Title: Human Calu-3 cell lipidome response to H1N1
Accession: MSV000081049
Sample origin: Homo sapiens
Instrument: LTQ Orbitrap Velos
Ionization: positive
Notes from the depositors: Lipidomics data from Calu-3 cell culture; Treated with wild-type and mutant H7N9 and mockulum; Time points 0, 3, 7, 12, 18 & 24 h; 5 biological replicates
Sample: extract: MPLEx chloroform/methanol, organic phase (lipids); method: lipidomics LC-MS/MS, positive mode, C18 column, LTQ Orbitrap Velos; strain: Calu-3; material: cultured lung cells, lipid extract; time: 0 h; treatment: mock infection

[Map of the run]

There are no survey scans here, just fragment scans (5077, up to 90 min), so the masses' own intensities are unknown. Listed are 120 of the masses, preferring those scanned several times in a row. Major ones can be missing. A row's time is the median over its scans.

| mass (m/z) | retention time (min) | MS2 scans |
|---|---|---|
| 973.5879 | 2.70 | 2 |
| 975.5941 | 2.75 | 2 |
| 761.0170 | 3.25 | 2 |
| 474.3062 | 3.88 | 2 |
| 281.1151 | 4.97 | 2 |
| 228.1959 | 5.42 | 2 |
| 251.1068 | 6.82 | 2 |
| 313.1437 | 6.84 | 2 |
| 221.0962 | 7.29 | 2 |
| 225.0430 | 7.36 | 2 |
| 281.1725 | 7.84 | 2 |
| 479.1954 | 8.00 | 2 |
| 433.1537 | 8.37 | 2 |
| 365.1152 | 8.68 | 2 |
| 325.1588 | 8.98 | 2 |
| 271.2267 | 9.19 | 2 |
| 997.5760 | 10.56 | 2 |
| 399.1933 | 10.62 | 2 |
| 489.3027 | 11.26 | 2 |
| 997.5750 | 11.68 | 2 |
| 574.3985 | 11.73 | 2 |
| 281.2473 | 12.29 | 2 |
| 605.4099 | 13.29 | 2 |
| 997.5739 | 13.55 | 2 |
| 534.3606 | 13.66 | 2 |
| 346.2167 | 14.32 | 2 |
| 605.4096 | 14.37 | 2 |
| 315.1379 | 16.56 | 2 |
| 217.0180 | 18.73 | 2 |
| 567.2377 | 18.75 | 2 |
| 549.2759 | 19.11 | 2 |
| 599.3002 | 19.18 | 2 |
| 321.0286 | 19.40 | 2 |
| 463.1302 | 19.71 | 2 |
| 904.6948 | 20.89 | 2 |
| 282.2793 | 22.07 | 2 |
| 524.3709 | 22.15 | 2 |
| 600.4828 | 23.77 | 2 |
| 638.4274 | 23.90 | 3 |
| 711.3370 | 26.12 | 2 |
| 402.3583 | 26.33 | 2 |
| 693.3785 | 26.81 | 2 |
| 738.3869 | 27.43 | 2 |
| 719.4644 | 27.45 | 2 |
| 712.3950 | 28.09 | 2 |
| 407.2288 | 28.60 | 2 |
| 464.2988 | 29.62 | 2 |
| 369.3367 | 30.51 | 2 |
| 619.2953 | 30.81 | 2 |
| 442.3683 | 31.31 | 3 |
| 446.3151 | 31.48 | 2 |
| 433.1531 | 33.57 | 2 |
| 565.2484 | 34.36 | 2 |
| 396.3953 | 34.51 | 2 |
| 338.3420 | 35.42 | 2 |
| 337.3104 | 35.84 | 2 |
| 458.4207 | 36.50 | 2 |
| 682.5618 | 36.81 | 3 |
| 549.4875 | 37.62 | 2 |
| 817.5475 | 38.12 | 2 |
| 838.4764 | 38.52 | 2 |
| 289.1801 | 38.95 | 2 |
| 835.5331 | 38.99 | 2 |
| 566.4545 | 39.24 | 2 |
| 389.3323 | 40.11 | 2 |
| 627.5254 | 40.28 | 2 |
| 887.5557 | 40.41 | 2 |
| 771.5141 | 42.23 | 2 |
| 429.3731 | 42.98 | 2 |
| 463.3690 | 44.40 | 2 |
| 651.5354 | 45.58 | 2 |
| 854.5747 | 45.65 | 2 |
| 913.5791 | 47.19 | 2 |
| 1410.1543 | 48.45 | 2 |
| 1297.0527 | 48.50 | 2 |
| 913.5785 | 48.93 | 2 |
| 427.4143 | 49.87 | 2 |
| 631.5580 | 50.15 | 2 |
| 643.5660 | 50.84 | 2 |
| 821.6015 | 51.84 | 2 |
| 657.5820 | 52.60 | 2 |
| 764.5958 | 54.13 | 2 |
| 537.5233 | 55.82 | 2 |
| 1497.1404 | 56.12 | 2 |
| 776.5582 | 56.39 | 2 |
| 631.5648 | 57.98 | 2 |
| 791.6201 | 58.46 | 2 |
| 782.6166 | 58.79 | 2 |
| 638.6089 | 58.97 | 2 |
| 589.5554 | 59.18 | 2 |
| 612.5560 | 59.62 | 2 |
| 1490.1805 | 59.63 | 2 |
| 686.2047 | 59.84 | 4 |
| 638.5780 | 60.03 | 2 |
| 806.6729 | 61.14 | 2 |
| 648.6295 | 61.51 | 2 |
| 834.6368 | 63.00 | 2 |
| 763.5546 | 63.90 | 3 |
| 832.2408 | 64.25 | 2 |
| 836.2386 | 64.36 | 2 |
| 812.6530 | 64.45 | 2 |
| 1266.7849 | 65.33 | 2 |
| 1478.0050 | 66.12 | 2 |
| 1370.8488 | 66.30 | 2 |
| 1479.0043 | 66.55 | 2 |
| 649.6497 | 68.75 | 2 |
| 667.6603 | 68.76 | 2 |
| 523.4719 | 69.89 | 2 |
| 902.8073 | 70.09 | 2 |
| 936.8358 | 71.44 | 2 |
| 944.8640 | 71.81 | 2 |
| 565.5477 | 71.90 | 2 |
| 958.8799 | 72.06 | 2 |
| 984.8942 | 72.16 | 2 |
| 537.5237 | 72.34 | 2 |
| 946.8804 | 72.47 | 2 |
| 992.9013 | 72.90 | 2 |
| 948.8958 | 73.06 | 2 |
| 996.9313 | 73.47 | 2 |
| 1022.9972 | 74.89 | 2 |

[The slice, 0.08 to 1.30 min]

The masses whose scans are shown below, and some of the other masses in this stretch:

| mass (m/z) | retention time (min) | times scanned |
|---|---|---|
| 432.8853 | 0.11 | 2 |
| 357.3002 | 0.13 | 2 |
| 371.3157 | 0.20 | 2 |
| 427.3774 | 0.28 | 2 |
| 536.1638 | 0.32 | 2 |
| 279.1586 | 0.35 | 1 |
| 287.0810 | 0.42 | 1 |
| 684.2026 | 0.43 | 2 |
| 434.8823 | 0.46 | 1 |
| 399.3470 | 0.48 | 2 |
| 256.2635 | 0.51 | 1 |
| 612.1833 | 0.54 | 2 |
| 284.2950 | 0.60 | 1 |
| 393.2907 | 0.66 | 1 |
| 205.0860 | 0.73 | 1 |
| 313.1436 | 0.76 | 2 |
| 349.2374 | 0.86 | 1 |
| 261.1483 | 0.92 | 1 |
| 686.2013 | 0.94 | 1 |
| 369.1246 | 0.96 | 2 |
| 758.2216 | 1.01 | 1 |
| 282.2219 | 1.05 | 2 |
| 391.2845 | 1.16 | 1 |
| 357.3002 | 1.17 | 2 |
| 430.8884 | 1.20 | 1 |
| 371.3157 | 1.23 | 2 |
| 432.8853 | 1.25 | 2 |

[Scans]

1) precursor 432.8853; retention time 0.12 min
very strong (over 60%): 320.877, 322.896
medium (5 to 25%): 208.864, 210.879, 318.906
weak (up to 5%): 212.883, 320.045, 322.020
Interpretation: Reads as inorganic or metal-containing ion. A better scan would help confirm this.

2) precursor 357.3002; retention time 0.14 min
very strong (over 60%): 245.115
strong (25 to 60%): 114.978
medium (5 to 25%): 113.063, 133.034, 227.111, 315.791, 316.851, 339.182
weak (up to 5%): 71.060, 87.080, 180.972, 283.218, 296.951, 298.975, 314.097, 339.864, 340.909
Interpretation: Ion formula C21H41O4+; adduct and structure open. A better scan would help confirm this. Much of the strong signal is not assigned to this ion.

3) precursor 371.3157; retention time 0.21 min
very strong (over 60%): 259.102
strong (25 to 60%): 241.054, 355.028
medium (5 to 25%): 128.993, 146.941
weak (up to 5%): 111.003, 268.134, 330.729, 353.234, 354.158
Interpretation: Ion formula C22H43O4+; adduct and structure open. A better scan would help confirm this. Much of the strong signal is not assigned to this ion.

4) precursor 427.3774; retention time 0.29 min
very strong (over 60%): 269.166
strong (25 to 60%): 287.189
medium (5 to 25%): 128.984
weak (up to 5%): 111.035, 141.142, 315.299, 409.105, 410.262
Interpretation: Ion formula C26H51O4+; adduct and structure open. A better scan would help confirm this. Much of the strong signal is not assigned to this ion.

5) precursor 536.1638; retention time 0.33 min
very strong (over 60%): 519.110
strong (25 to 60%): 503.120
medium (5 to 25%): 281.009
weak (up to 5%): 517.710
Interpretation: Reads as siloxane background ion. A better scan would help confirm this.

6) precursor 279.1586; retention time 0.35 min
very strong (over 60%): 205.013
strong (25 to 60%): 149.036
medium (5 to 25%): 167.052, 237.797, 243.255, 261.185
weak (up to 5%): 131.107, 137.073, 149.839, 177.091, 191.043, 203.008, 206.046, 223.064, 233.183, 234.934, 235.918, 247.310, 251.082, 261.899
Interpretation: Tentative composition C16H23O4+. A better scan would help confirm this. Much of the strong signal is not assigned to this ion.

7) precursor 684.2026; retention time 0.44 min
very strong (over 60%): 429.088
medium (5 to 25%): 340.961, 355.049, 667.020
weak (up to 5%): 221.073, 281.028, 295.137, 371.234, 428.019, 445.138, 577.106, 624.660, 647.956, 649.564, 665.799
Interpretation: Reads as siloxane background ion. A better scan would help confirm this.

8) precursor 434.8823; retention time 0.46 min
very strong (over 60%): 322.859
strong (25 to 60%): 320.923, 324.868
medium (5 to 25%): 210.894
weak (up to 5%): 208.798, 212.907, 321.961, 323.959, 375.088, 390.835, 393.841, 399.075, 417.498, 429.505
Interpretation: Reads as inorganic or metal-containing ion.

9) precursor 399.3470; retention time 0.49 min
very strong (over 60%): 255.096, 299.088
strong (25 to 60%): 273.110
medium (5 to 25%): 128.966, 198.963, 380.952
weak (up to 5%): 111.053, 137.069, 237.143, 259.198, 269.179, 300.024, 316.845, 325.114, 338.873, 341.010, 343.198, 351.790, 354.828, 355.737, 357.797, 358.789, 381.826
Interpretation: Ion formula C24H47O4+; adduct and structure open. A better scan would help confirm this. Much of the strong signal is not assigned to this ion.

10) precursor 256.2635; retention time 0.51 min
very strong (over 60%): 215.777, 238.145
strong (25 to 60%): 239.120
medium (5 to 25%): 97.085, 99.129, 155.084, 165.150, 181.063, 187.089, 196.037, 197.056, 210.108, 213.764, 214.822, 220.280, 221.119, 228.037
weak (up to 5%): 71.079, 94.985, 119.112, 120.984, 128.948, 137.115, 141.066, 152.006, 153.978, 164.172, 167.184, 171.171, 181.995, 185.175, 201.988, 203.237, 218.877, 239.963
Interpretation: Tentative composition C16H34NO+. Much of the strong signal is not assigned to this ion.

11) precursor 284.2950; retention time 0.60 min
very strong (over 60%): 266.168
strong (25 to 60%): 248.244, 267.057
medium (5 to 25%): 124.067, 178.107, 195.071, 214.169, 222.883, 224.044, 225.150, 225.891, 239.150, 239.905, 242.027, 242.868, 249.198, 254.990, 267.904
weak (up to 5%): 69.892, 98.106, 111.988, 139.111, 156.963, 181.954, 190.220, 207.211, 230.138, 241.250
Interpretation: Tentative composition C18H38NO+. Much of the strong signal is not assigned to this ion.

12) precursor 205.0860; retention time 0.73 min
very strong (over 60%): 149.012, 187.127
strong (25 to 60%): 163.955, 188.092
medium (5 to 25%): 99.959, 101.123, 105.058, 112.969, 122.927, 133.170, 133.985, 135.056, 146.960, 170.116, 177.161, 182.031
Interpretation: Tentative composition C12H13O3+. A better scan would help confirm this. Much of the strong signal is not assigned to this ion.

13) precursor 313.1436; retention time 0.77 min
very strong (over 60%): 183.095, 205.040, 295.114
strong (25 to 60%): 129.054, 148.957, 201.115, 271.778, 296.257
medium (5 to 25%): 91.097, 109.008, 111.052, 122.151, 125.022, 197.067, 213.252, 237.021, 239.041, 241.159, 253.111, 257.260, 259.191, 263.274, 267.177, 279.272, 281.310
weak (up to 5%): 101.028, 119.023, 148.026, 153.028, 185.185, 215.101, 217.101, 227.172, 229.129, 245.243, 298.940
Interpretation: Tentative composition C19H21O4+. A better scan would help confirm this. Much of the strong signal is not assigned to this ion.

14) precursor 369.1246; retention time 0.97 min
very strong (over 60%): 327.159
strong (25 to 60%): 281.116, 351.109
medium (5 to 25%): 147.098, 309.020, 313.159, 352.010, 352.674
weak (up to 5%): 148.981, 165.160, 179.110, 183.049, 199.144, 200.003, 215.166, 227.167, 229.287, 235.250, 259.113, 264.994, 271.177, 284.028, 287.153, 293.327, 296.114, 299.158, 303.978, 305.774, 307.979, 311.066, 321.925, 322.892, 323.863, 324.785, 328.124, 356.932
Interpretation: Tentative composition C21H22O4P+. A better scan would help confirm this. Much of the strong signal is not assigned to this ion.

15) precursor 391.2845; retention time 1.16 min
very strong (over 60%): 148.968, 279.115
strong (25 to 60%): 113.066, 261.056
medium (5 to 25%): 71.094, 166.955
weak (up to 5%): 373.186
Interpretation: Tentative composition C24H39O4+. A better scan would help confirm this. Much of the strong signal is not assigned to this ion.

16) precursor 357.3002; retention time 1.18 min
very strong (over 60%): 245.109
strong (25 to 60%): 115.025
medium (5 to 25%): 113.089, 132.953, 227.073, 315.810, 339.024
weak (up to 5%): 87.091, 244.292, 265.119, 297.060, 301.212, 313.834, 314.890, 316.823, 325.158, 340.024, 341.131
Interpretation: Ion formula C21H41O4+; adduct and structure open. A better scan would help confirm this. Much of the strong signal is not assigned to this ion.

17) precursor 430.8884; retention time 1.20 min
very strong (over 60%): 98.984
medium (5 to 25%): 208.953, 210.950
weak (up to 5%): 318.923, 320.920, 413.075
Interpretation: Reads as inorganic or metal-containing ion.

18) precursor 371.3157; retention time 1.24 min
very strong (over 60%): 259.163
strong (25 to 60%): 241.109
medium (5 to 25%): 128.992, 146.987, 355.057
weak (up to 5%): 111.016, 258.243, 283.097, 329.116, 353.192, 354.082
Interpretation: Ion formula C22H43O4+; adduct and structure open. A better scan would help confirm this. Much of the strong signal is not assigned to this ion.

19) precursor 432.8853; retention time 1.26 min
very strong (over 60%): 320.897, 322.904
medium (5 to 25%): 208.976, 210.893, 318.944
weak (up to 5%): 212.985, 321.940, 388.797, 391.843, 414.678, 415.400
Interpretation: Reads as inorganic or metal-containing ion.

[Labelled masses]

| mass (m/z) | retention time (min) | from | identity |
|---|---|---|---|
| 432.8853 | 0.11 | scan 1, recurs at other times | probably an inorganic or metal-containing ion (perhaps background, or a peak's tail) |
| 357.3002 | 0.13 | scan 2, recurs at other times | probably C21H41O4+ (the spectrum may be mixed) (perhaps background, or a peak's tail) |
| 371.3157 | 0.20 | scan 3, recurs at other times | probably C22H43O4+ (the spectrum may be mixed) (perhaps background, or a peak's tail) |
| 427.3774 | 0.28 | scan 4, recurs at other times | probably C26H51O4+ (the spectrum may be mixed) (perhaps background, or a peak's tail) |
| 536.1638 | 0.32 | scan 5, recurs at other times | probably a siloxane background ion (perhaps background, or a peak's tail) |
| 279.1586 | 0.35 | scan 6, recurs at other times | tentatively C16H23O4+ (the spectrum may be mixed) (perhaps background, or a peak's tail) |
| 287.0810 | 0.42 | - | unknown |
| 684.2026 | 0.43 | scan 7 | probably a siloxane background ion |
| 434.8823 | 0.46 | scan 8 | probably an inorganic or metal-containing ion |
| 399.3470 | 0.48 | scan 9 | probably C24H47O4+ (the spectrum may be mixed) |
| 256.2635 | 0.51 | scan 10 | tentatively C16H34NO+ (the spectrum may be mixed) |
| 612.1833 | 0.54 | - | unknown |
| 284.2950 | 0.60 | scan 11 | tentatively C18H38NO+ (the spectrum may be mixed) |
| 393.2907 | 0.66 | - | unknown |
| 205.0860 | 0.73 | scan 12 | tentatively C12H13O3+ (the spectrum may be mixed) |
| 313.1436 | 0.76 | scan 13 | tentatively C19H21O4+ (the spectrum may be mixed) |
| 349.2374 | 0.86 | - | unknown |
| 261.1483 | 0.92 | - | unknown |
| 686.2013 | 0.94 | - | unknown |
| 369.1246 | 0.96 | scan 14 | tentatively C21H22O4P+ (the spectrum may be mixed) |
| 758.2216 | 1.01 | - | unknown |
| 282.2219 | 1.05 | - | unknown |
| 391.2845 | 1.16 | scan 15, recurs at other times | tentatively C24H39O4+ (the spectrum may be mixed) (perhaps background, or a peak's tail) |
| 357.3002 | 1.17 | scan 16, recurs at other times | probably C21H41O4+ (the spectrum may be mixed) (perhaps background, or a peak's tail) |
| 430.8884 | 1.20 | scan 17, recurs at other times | probably an inorganic or metal-containing ion (perhaps background, or a peak's tail) |
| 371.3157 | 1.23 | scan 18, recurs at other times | probably C22H43O4+ (the spectrum may be mixed) (perhaps background, or a peak's tail) |
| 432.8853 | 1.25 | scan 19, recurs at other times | probably an inorganic or metal-containing ion (perhaps background, or a peak's tail) |